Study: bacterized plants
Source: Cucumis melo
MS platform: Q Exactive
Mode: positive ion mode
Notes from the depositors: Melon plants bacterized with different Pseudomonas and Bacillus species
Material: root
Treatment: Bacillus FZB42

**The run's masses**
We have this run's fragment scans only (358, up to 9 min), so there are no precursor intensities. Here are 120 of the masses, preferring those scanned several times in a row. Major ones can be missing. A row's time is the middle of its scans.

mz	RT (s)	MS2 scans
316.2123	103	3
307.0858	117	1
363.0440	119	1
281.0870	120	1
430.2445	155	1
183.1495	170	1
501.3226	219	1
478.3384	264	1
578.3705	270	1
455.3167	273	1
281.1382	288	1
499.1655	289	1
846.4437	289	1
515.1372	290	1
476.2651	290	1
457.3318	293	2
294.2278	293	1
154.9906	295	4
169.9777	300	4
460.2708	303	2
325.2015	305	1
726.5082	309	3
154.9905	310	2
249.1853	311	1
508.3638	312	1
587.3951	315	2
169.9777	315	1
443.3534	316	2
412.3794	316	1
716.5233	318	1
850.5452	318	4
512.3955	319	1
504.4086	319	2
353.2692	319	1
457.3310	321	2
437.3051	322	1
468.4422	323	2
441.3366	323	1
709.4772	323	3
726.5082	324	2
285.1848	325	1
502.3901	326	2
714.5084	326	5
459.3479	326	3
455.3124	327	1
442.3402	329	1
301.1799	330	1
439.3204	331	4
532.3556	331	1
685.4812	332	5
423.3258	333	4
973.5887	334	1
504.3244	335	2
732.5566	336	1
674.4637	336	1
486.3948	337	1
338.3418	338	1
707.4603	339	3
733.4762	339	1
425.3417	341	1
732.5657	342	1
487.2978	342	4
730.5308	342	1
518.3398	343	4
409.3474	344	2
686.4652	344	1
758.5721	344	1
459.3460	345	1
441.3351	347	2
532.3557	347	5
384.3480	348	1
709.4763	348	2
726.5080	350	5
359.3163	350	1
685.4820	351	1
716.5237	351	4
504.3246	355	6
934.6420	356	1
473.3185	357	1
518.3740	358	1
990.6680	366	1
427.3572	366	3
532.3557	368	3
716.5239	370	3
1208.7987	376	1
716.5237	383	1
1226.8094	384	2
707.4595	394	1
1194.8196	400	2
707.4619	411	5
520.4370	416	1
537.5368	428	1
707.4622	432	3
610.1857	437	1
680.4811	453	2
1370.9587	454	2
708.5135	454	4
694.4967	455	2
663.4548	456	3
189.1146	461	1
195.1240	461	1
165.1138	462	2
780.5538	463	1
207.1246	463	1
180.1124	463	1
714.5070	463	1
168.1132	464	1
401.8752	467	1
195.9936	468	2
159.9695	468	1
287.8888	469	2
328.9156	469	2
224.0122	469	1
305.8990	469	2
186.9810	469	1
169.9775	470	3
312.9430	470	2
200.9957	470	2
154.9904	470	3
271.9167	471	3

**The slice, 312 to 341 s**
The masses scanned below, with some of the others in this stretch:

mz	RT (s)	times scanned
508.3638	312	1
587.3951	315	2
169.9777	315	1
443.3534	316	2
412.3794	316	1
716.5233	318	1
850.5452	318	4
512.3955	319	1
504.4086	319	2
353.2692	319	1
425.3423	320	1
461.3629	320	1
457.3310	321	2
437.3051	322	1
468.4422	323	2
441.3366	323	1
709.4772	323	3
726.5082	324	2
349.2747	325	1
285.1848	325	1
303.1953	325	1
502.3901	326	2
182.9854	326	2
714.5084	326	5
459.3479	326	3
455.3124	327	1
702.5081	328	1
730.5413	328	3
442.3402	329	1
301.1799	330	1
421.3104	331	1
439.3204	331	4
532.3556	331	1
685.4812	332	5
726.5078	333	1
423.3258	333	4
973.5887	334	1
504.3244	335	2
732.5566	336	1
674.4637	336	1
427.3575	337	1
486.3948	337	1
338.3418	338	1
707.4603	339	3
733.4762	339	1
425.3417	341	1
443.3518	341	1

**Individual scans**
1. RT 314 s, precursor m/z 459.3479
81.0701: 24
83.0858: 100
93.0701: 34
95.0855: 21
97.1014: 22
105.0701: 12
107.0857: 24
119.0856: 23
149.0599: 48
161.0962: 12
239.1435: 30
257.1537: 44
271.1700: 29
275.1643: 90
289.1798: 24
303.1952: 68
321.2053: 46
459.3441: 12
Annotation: The ion is C29H47O4+. (p = 0.91).
Assigned peaks: m/z 459.3441 C29H47O4+ precursor | m/z 321.2053 C19H29O4+ loss of C10H18 | m/z 303.1952 C19H27O3+ loss of C10H20O | m/z 289.1798 C18H25O3+ loss of C11H22O | m/z 275.1643 C17H23O3+ loss of C12H24O | m/z 271.1700 C18H23O2+ loss of C11H24O2 | m/z 257.1537 C17H21O2+ | m/z 239.1435 C17H19O+ | m/z 161.0962 C11H13O+ | m/z 149.0599 C9H9O2+ | m/z 119.0856 C9H11+ | m/z 107.0857 C8H11+ | m/z 105.0701 C8H9+ | m/z 97.1014 C7H13+ | m/z 95.0855 C7H11+ | m/z 93.0701 C7H9+ | m/z 83.0858 C6H11+ | m/z 81.0701 C6H9+

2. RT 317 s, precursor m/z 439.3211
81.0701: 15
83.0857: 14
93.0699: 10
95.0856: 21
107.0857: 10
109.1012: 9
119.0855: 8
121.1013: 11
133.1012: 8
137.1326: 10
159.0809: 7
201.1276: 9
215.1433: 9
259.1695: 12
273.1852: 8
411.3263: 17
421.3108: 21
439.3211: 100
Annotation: The ion is C29H43O3+. (p = 1.00).
Assigned peaks: m/z 439.3211 C29H43O3+ precursor | m/z 421.3108 C29H41O2+ loss of H2O | m/z 411.3263 C28H43O2+ loss of CO | m/z 273.1852 C18H25O2+ loss of C11H18O | m/z 259.1695 C17H23O2+ loss of C12H20O | m/z 215.1433 C15H19O+ | m/z 201.1276 C14H17O+ | m/z 159.0809 C11H11O+ | m/z 137.1326 C10H17+ | m/z 133.1012 C10H13+ | m/z 121.1013 C9H13+ | m/z 119.0855 C9H11+ | m/z 109.1012 C8H13+ | m/z 107.0857 C8H11+ | m/z 95.0856 C7H11+ | m/z 93.0699 C7H9+ | m/z 83.0857 C6H11+ | m/z 81.0701 C6H9+

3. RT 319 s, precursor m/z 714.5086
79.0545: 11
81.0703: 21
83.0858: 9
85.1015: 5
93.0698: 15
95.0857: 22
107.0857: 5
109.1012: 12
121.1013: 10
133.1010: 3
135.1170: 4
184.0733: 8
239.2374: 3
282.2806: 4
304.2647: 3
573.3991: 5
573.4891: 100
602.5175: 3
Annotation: The ion is C39H73NO8P+. (p = 1.00).
Assigned peaks: m/z 573.4891 C37H65O4+ loss of C2H8NO4P | m/z 184.0733 C5H15NO4P+ | m/z 135.1170 C10H15+ | m/z 121.1013 C9H13+ | m/z 109.1012 C8H13+ | m/z 107.0857 C8H11+ | m/z 95.0857 C7H11+ | m/z 93.0698 C7H9+ | m/z 85.1015 C6H13+ | m/z 83.0858 C6H11+ | m/z 81.0703 C6H9+ | m/z 79.0545 C6H7+

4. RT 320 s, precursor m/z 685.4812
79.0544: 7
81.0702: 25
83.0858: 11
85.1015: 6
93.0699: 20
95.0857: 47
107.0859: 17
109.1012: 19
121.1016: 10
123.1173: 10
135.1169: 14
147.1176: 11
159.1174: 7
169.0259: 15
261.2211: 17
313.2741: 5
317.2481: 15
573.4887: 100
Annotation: [M+H]+ of C38H69O8P; a weak lead is CCC=CCC=CCC=CCCCCCCCC(=O)OC(COC(=O)CCCCCCCCCCCCCCC)COP(=O)(O)OC or something close to it. (p = 0.56). Likely class: Glycerophospholipids.
Assigned peaks: m/z 573.4887 C37H65O4+ loss of CH5O4P | m/z 317.2481 C21H33O2+ | m/z 313.2741 C19H37O3+ | m/z 261.2211 C18H29O+ | m/z 169.0259 C4H10O5P+ | m/z 159.1174 C12H15+ | m/z 147.1176 C11H15+ | m/z 135.1169 C10H15+ | m/z 123.1173 C9H15+ | m/z 121.1016 C9H13+ | m/z 109.1012 C8H13+ | m/z 107.0859 C8H11+ | m/z 95.0857 C7H11+ | m/z 93.0699 C7H9+ | m/z 85.1015 C6H13+ | m/z 83.0858 C6H11+ | m/z 81.0702 C6H9+ | m/z 79.0544 C6H7+

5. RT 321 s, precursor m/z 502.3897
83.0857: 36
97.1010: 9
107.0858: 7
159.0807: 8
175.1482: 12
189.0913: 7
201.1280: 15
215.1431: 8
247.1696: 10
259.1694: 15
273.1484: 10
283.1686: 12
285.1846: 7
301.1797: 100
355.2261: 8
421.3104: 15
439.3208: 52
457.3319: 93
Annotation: Ion formula probably C31H52NO4+. (p = 0.84).
Assigned peaks: m/z 457.3319 C29H45O4+ loss of C2H7N | m/z 439.3208 C29H43O3+ | m/z 421.3104 C29H41O2+ | m/z 301.1797 C19H25O3+ | m/z 285.1846 C19H25O2+ | m/z 273.1484 C17H21O3+ | m/z 259.1694 C17H23O2+ | m/z 247.1696 C16H23O2+ | m/z 215.1431 C15H19O+ | m/z 201.1280 C14H17O+ | m/z 189.0913 C12H13O2+ | m/z 175.1482 C13H19+ | m/z 159.0807 C11H11O+ | m/z 107.0858 C8H11+ | m/z 97.1010 C7H13+ | m/z 83.0857 C6H11+

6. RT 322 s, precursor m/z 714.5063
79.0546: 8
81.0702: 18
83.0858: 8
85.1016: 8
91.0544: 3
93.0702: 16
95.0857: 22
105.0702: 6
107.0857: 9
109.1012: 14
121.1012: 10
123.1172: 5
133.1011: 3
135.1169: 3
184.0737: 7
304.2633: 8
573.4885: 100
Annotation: The ion is C39H73NO8P+. (p = 1.00).
Assigned peaks: m/z 573.4885 C37H65O4+ loss of C2H8NO4P | m/z 304.2633 C20H34NO+ | m/z 184.0737 C5H15NO4P+ | m/z 123.1172 C9H15+ | m/z 121.1012 C9H13+ | m/z 109.1012 C8H13+ | m/z 107.0857 C8H11+ | m/z 105.0702 C8H9+ | m/z 95.0857 C7H11+ | m/z 93.0702 C7H9+ | m/z 85.1016 C6H13+ | m/z 83.0858 C6H11+ | m/z 81.0702 C6H9+ | m/z 79.0546 C6H7+

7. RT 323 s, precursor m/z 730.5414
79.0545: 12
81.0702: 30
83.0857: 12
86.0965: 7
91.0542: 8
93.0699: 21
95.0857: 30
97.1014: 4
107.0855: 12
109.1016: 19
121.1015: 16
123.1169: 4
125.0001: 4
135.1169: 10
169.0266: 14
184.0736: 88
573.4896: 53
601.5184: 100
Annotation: PC 32:2, C40H76NO8P, [M+H]+; phosphatidylcholine by its class-specific fragments. Sum composition; the individual chains are not resolved.
Assigned peaks: m/z 601.5184 C39H69O4+ | m/z 573.4896 C37H65O4+ | m/z 184.0736 C5H15NO4P+ | m/z 169.0266 C4H10O5P+ | m/z 135.1169 C10H15+ | m/z 125.0001 C2H6O4P+ | m/z 121.1015 C9H13+ | m/z 109.1016 C8H13+ | m/z 107.0855 C8H11+ | m/z 95.0857 C7H11+ | m/z 93.0699 C7H9+ | m/z 91.0542 C7H7+ | m/z 86.0965 C5H12N+ | m/z 83.0857 C6H11+ | m/z 81.0702 C6H9+ | m/z 79.0545 C6H7+

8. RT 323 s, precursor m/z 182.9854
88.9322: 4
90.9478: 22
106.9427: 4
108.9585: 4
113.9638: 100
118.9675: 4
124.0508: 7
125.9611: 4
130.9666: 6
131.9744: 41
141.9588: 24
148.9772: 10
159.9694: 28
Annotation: Likely inorganic or metal-containing ion. (p = 0.80)

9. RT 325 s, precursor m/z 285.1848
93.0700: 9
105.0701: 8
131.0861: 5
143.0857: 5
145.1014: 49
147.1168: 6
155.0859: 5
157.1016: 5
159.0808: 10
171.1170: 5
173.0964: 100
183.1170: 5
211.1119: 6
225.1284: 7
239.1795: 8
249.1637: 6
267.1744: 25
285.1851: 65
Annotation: The ion is C19H25O2+. (p = 1.00).
Assigned peaks: m/z 285.1851 C19H25O2+ precursor | m/z 267.1744 C19H23O+ loss of H2O | m/z 249.1637 C19H21+ loss of 2 H2O | m/z 239.1795 C18H23+ loss of CH2O2 | m/z 225.1284 C16H17O+ loss of C3H8O | m/z 211.1119 C15H15O+ loss of C4H10O | m/z 183.1170 C14H15+ loss of C5H10O2 | m/z 173.0964 C12H13O+ loss of C7H12O | m/z 171.1170 C13H15+ loss of C6H10O2 | m/z 159.0808 C11H11O+ loss of C8H14O | m/z 157.1016 C12H13+ loss of C7H12O2 | m/z 155.0859 C12H11+ loss of C7H14O2 | m/z 147.1168 C11H15+ loss of C8H10O2 | m/z 145.1014 C11H13+ loss of C8H12O2 | m/z 143.0857 C11H11+ loss of C8H14O2 | m/z 131.0861 C10H11+ loss of C9H14O2 | m/z 105.0701 C8H9+ loss of C11H16O2 | m/z 93.0700 C7H9+ loss of C12H16O2

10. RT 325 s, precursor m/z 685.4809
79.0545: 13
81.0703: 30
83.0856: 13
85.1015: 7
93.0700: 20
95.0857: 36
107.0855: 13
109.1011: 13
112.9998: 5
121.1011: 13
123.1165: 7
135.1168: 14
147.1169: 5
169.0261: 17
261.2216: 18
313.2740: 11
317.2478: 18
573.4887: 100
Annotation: [M+H]+ of C38H69O8P; a weak lead is CCC=CCC=CCC=CCCCCCCCC(=O)OC(COC(=O)CCCCCCCCCCCCCCC)COP(=O)(O)OC or something close to it. (p = 0.56). Likely class: Glycerophospholipids.
Assigned peaks: m/z 573.4887 C37H65O4+ loss of CH5O4P | m/z 317.2478 C21H33O2+ | m/z 313.2740 C19H37O3+ | m/z 261.2216 C18H29O+ | m/z 169.0261 C4H10O5P+ | m/z 147.1169 C11H15+ | m/z 135.1168 C10H15+ | m/z 123.1165 C9H15+ | m/z 121.1011 C9H13+ | m/z 112.9998 CH6O4P+ | m/z 109.1011 C8H13+ | m/z 107.0855 C8H11+ | m/z 95.0857 C7H11+ | m/z 93.0700 C7H9+ | m/z 85.1015 C6H13+ | m/z 83.0856 C6H11+ | m/z 81.0703 C6H9+ | m/z 79.0545 C6H7+

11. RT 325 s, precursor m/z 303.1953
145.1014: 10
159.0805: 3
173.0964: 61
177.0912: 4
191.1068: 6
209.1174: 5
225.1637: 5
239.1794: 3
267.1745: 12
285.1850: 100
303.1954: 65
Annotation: The ion is C19H27O3+. (p = 0.99).
Assigned peaks: m/z 303.1954 C19H27O3+ precursor | m/z 285.1850 C19H25O2+ loss of H2O | m/z 267.1745 C19H23O+ loss of 2 H2O | m/z 225.1637 C17H21+ loss of C2H6O3 | m/z 209.1174 C12H17O3+ loss of C7H10 | m/z 191.1068 C12H15O2+ loss of C7H12O | m/z 173.0964 C12H13O+ loss of C7H14O2 | m/z 145.1014 C11H13+ loss of C8H14O3

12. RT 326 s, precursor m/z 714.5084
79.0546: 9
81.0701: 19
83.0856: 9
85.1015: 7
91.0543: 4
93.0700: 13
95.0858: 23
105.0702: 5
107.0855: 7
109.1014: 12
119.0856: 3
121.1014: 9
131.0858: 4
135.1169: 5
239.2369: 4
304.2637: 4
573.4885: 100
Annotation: Lipid: PE 34:3 (C39H72NO8P, [M+H]+).
Assigned peaks: m/z 573.4885 C37H65O4+ loss of C2H8NO4P | m/z 135.1169 C10H15+ | m/z 121.1014 C9H13+ | m/z 109.1014 C8H13+ | m/z 107.0855 C8H11+ | m/z 105.0702 C8H9+ | m/z 95.0858 C7H11+ | m/z 93.0700 C7H9+ | m/z 91.0543 C7H7+ | m/z 85.1015 C6H13+ | m/z 83.0856 C6H11+ | m/z 81.0701 C6H9+ | m/z 79.0546 C6H7+

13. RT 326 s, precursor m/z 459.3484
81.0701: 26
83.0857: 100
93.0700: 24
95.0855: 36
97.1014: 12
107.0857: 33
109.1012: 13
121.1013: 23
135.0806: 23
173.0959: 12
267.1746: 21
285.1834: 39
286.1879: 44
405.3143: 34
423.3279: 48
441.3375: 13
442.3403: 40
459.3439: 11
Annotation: Ion formula probably C29H47O4+. (p = 0.88).
Assigned peaks: m/z 459.3439 C29H47O4+ precursor | m/z 441.3375 C29H45O3+ loss of H2O | m/z 423.3279 C29H43O2+ loss of 2 H2O | m/z 405.3143 C29H41O+ loss of 3 H2O | m/z 173.0959 C12H13O+ | m/z 135.0806 C9H11O+ | m/z 121.1013 C9H13+ | m/z 109.1012 C8H13+ | m/z 107.0857 C8H11+ | m/z 97.1014 C7H13+ | m/z 95.0855 C7H11+ | m/z 93.0700 C7H9+ | m/z 83.0857 C6H11+ | m/z 81.0701 C6H9+
Structure candidates for C29H46O4 [M+H]+, most likely first: homaxisterol B2, CCC(C=CC(C)C1CCC2C1(C)CCC13OC21C(O)C1OC12CC(O)CCC23C)C(C)C 0.04 | CC(=CC(C)C1CCC2C3=CC(=O)C4(O)CC(O)CCC4(C)C3(O)CCC21C)C(C)C(C)C 0.03 | Topsentisterol C1, CC(CCC(C)C1CCC2C3=CC(=O)C4(O)CC(O)CCC4(C)C3(O)CCC21C)C1CC1C 0.03 | other 0.90

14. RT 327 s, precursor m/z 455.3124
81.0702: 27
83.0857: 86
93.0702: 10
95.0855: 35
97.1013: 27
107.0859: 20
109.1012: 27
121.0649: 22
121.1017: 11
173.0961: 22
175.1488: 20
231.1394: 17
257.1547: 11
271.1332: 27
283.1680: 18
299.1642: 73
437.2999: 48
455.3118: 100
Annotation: Small ions: 121.1017 C9H13+, 121.0649 C8H9O+, 109.1012 C8H13+, 107.0859 C8H11+, 97.1013 C7H13+, 95.0855 C7H11+, 93.0702 C7H9+, 83.0857 C6H11+, 81.0702 C6H9+. Formula: undetermined. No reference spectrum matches.

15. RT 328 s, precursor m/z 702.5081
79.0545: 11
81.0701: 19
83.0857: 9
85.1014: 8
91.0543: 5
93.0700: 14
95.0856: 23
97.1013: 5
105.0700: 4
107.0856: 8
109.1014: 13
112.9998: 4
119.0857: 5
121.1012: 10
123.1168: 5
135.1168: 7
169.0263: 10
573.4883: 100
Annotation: The ion is C38H73NO8P+. (p = 0.99). Likely class: Glycerophospholipids.
Assigned peaks: m/z 573.4883 C37H65O4+ | m/z 169.0263 C4H10O5P+ | m/z 135.1168 C10H15+ | m/z 123.1168 C9H15+ | m/z 121.1012 C9H13+ | m/z 119.0857 C9H11+ | m/z 112.9998 CH6O4P+ | m/z 109.1014 C8H13+ | m/z 107.0856 C8H11+ | m/z 105.0700 C8H9+ | m/z 97.1013 C7H13+ | m/z 95.0856 C7H11+ | m/z 93.0700 C7H9+ | m/z 91.0543 C7H7+ | m/z 85.1014 C6H13+ | m/z 83.0857 C6H11+ | m/z 81.0701 C6H9+ | m/z 79.0545 C6H7+

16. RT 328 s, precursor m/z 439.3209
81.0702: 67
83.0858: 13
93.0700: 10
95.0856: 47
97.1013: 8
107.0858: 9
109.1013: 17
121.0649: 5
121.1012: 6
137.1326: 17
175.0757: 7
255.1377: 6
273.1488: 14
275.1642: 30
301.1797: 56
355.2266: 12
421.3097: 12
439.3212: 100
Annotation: The ion is C29H43O3+. A better scan would help confirm this. (p = 0.98).
Assigned peaks: m/z 439.3212 C29H43O3+ precursor | m/z 421.3097 C29H41O2+ loss of H2O | m/z 355.2266 C23H31O3+ loss of C6H12 | m/z 301.1797 C19H25O3+ loss of C10H18 | m/z 275.1642 C17H23O3+ loss of C12H20 | m/z 273.1488 C17H21O3+ loss of C12H22 | m/z 255.1377 C17H19O2+ loss of C12H24O | m/z 175.0757 C11H11O2+ | m/z 137.1326 C10H17+ | m/z 121.1012 C9H13+ | m/z 121.0649 C8H9O+ | m/z 109.1013 C8H13+ | m/z 107.0858 C8H11+ | m/z 97.1013 C7H13+ | m/z 95.0856 C7H11+ | m/z 93.0700 C7H9+ | m/z 83.0858 C6H11+ | m/z 81.0702 C6H9+

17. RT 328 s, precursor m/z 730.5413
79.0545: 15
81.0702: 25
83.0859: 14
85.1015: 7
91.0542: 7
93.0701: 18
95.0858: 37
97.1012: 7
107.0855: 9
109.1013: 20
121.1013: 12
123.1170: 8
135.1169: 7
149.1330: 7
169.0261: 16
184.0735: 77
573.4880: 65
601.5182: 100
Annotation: Level 3: PC 32:2 | C40H76NO8P | [M+H]+.
Assigned peaks: m/z 601.5182 C39H69O4+ | m/z 573.4880 C37H65O4+ | m/z 184.0735 C5H15NO4P+ | m/z 169.0261 C4H10O5P+ | m/z 149.1330 C11H17+ | m/z 135.1169 C10H15+ | m/z 123.1170 C9H15+ | m/z 121.1013 C9H13+ | m/z 109.1013 C8H13+ | m/z 107.0855 C8H11+ | m/z 97.1012 C7H13+ | m/z 95.0858 C7H11+ | m/z 93.0701 C7H9+ | m/z 91.0542 C7H7+ | m/z 85.1015 C6H13+ | m/z 83.0859 C6H11+ | m/z 81.0702 C6H9+ | m/z 79.0545 C6H7+

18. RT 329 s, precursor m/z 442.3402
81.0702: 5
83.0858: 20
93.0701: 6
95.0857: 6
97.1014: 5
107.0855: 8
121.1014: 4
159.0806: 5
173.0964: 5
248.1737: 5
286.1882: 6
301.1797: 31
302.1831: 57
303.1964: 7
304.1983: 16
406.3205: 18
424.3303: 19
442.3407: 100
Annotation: Precursor loses H2O to 424.3303. Small ions: 121.1014 C9H13+, 107.0855 C8H11+, 97.1014 C7H13+, 95.0857 C7H11+, 93.0701 C7H9+, 83.0858 C6H11+, 81.0702 C6H9+. Formula: undetermined. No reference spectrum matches.

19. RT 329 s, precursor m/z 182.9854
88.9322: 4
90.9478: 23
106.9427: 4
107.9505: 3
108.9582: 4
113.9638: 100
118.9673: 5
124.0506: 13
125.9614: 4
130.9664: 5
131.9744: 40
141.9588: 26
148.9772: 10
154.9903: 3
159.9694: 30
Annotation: Likely inorganic or metal-containing ion. (p = 0.80)

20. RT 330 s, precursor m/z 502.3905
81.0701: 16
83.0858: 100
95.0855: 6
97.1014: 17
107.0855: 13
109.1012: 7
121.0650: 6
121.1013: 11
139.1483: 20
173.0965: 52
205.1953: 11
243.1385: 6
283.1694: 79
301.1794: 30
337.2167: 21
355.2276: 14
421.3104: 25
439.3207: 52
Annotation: Ion formula probably C31H52NO4+. A better scan would help confirm this. (p = 0.80).
Assigned peaks: m/z 439.3207 C29H43O3+ | m/z 421.3104 C29H41O2+ | m/z 301.1794 C19H25O3+ | m/z 243.1385 C16H19O2+ | m/z 205.1953 C15H25+ | m/z 173.0965 C12H13O+ | m/z 139.1483 C10H19+ | m/z 121.1013 C9H13+ | m/z 121.0650 C8H9O+ | m/z 109.1012 C8H13+ | m/z 107.0855 C8H11+ | m/z 97.1014 C7H13+ | m/z 95.0855 C7H11+ | m/z 83.0858 C6H11+ | m/z 81.0701 C6H9+

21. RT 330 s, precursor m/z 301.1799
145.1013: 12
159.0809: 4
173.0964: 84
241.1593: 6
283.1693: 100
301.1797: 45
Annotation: The ion is C19H25O3+. (p = 1.00).
Assigned peaks: m/z 301.1797 C19H25O3+ precursor | m/z 283.1693 C19H23O2+ loss of H2O | m/z 241.1593 C17H21O+ loss of C2H4O2 | m/z 173.0964 C12H13O+ loss of C7H12O2 | m/z 159.0809 C11H11O+ loss of C8H14O2 | m/z 145.1013 C11H13+ loss of C8H12O3

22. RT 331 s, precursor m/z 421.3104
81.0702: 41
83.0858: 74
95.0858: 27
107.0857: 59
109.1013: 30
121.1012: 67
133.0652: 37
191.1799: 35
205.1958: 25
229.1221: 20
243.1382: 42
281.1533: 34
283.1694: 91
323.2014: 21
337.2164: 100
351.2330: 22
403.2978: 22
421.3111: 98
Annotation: Ion formula probably C29H41O2+. (p = 0.83).
Assigned peaks: m/z 421.3111 C29H41O2+ precursor | m/z 351.2330 C24H31O2+ loss of C5H10 | m/z 337.2164 C23H29O2+ loss of C6H12 | m/z 323.2014 C22H27O2+ loss of C7H14 | m/z 283.1694 C19H23O2+ loss of C10H18 | m/z 281.1533 C19H21O2+ loss of C10H20 | m/z 243.1382 C16H19O2+ loss of C13H22 | m/z 229.1221 C15H17O2+ loss of C14H24 | m/z 205.1958 C15H25+ | m/z 191.1799 C14H23+ | m/z 133.0652 C9H9O+ | m/z 121.1012 C9H13+ | m/z 109.1013 C8H13+ | m/z 107.0857 C8H11+ | m/z 95.0858 C7H11+ | m/z 83.0858 C6H11+ | m/z 81.0702 C6H9+

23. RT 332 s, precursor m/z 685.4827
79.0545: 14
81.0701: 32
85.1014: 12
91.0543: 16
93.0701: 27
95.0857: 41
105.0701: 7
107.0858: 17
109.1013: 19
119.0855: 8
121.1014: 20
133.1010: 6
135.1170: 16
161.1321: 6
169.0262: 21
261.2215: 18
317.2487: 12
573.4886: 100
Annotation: [M+H]+ of C38H69O8P; a weak lead is CCC=CCC=CCC=CCCCCCCCC(=O)OC(COC(=O)CCCCCCCCCCCCCCC)COP(=O)(O)OC or something close to it. (p = 0.56). Likely class: Glycerophospholipids.
Assigned peaks: m/z 573.4886 C37H65O4+ loss of CH5O4P | m/z 317.2487 C21H33O2+ | m/z 261.2215 C18H29O+ | m/z 169.0262 C4H10O5P+ | m/z 161.1321 C12H17+ | m/z 135.1170 C10H15+ | m/z 133.1010 C10H13+ | m/z 121.1014 C9H13+ | m/z 119.0855 C9H11+ | m/z 109.1013 C8H13+ | m/z 107.0858 C8H11+ | m/z 105.0701 C8H9+ | m/z 95.0857 C7H11+ | m/z 93.0701 C7H9+ | m/z 91.0543 C7H7+ | m/z 85.1014 C6H13+ | m/z 81.0701 C6H9+ | m/z 79.0545 C6H7+

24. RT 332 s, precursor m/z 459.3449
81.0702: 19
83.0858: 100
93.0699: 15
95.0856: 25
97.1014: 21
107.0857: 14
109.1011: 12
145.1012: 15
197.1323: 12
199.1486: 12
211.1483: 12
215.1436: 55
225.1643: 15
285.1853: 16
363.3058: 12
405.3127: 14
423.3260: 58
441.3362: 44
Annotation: Ion formula probably C29H47O4+. A better scan would help confirm this. (p = 0.70).
Assigned peaks: m/z 441.3362 C29H45O3+ loss of H2O | m/z 423.3260 C29H43O2+ loss of 2 H2O | m/z 363.3058 C27H39+ | m/z 285.1853 C19H25O2+ loss of C10H22O2 | m/z 225.1643 C17H21+ | m/z 215.1436 C15H19O+ | m/z 211.1483 C16H19+ | m/z 199.1486 C15H19+ | m/z 197.1323 C15H17+ | m/z 145.1012 C11H13+ | m/z 109.1011 C8H13+ | m/z 107.0857 C8H11+ | m/z 97.1014 C7H13+ | m/z 95.0856 C7H11+ | m/z 93.0699 C7H9+ | m/z 83.0858 C6H11+ | m/z 81.0702 C6H9+

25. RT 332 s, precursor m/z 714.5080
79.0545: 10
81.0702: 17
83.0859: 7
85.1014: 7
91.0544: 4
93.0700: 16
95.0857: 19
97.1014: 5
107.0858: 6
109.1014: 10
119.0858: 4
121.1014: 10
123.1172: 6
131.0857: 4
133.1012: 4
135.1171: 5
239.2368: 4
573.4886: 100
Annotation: Level 3: PE 34:3 | C39H72NO8P | [M+H]+.
Assigned peaks: m/z 573.4886 C37H65O4+ loss of C2H8NO4P | m/z 135.1171 C10H15+ | m/z 131.0857 C10H11+ | m/z 123.1172 C9H15+ | m/z 121.1014 C9H13+ | m/z 119.0858 C9H11+ | m/z 109.1014 C8H13+ | m/z 107.0858 C8H11+ | m/z 97.1014 C7H13+ | m/z 95.0857 C7H11+ | m/z 93.0700 C7H9+ | m/z 91.0544 C7H7+ | m/z 85.1014 C6H13+ | m/z 83.0859 C6H11+ | m/z 81.0702 C6H9+ | m/z 79.0545 C6H7+

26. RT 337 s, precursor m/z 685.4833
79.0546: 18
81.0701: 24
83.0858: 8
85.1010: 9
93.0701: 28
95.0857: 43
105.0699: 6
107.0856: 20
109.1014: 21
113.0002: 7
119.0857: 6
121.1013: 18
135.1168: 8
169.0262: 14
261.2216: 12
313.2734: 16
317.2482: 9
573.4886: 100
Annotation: [M+H]+ of C38H69O8P; a weak lead is CCC=CCC=CCC=CCCCCCCCC(=O)OC(COC(=O)CCCCCCCCCCCCCCC)COP(=O)(O)OC or something close to it. (p = 0.56). Likely class: Glycerophospholipids.
Assigned peaks: m/z 573.4886 C37H65O4+ loss of CH5O4P | m/z 317.2482 C21H33O2+ | m/z 313.2734 C19H37O3+ | m/z 261.2216 C18H29O+ | m/z 169.0262 C4H10O5P+ | m/z 135.1168 C10H15+ | m/z 121.1013 C9H13+ | m/z 119.0857 C9H11+ | m/z 113.0002 CH6O4P+ | m/z 109.1014 C8H13+ | m/z 107.0856 C8H11+ | m/z 105.0699 C8H9+ | m/z 95.0857 C7H11+ | m/z 93.0701 C7H9+ | m/z 85.1010 C6H13+ | m/z 83.0858 C6H11+ | m/z 81.0701 C6H9+ | m/z 79.0546 C6H7+

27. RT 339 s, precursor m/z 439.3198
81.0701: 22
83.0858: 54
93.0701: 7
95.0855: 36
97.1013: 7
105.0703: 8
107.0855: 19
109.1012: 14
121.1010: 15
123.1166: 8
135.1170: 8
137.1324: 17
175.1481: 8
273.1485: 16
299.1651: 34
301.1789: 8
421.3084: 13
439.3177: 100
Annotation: Precursor loses H2O to 421.3084. Candidate ion formulas, none certain: C29H43O3+, score 0.87. Under C29H43O3+: fragment formulas: 301.1789 C19H25O3+, 299.1651 C19H23O3+, 273.1485 C17H21O3+, 175.1481 C13H19+, 137.1324 C10H17+, 135.1170 C10H15+, 123.1166 C9H15+, 121.1010 C9H13+, 109.1012 C8H13+, 107.0855 C8H11+, 105.0703 C8H9+, 97.1013 C7H13+, 95.0855 C7H11+, 93.0701 C7H9+, 83.0858 C6H11+, 81.0701 C6H9+. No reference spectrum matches. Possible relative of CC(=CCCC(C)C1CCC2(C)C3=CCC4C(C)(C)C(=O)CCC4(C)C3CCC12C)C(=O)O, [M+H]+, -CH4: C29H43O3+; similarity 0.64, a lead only.

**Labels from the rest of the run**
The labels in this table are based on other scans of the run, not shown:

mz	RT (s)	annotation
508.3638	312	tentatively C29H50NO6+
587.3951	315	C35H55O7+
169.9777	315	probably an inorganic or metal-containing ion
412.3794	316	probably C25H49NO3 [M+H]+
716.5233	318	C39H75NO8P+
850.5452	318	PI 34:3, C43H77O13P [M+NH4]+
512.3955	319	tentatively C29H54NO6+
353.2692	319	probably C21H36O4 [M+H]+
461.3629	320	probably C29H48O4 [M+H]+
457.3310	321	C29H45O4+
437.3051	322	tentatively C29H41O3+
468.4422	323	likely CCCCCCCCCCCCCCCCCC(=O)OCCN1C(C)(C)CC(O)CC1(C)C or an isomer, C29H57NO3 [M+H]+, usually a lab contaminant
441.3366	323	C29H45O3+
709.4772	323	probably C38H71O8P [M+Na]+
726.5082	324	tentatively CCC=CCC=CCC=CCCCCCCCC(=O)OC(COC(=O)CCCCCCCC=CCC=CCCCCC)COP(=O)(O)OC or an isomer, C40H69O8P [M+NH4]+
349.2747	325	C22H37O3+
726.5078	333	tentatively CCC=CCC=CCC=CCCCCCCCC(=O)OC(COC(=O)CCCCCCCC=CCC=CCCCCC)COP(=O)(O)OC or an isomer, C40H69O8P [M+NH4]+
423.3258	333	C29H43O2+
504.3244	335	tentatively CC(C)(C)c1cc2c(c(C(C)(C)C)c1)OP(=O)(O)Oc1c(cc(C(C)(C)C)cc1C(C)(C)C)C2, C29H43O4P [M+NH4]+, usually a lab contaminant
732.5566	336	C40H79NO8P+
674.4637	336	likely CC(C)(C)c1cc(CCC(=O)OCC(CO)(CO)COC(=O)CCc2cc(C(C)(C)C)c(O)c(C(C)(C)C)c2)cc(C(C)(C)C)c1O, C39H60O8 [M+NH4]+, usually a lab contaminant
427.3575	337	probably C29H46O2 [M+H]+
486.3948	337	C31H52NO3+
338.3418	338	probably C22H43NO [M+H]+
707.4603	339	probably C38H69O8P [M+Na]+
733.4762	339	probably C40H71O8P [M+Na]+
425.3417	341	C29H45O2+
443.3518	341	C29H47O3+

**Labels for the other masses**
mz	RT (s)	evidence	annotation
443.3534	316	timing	probably [M+H-H2O]+ of the molecule that gives 461.3629 (C29H48O4)
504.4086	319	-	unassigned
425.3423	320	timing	probably [M+H-2H2O]+ of the molecule that gives 461.3629 (C29H48O4)
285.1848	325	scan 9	C19H25O2+
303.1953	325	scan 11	C19H27O3+
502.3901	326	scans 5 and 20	tentatively C31H52NO4+
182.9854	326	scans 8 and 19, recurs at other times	probably an inorganic or metal-containing ion (perhaps background, or a peak's tail)
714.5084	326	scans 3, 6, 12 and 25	PE 34:3, C39H72NO8P [M+H]+
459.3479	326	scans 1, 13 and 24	C29H47O4+
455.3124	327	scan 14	unassigned
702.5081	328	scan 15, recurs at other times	C38H73NO8P+ (perhaps background, or a peak's tail)
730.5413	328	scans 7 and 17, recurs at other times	PC 32:2, C40H76NO8P [M+H]+ (perhaps background, or a peak's tail)
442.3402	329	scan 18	unassigned
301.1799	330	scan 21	C19H25O3+
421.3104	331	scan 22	tentatively C29H41O2+
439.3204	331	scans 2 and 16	C29H43O3+
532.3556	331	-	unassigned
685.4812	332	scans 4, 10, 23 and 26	tentatively CCC=CCC=CCC=CCCCCCCCC(=O)OC(COC(=O)CCCCCCCCCCCCCCC)COP(=O)(O)OC or an isomer, C38H69O8P [M+H]+
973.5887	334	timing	probably [2M+H]+ of the molecule that gives 504.3244 (C29H43O4P), usually a lab contaminant

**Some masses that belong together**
- At 320 s, 3 masses probably come from one molecule, C29H48O4: 461.3629 [M+H]+, 443.3534 [M+H-H2O]+ and 425.3423 [M+H-2H2O]+.
- At 335 s, 2 masses probably come from one molecule, tentatively CC(C)(C)c1cc2c(c(C(C)(C)C)c1)OP(=O)(O)Oc1c(cc(C(C)(C)C)cc1C(C)(C)C)C2 (C29H43O4P), usually a lab contaminant: 504.3244 [M+NH4]+ and 973.5887 [2M+H]+.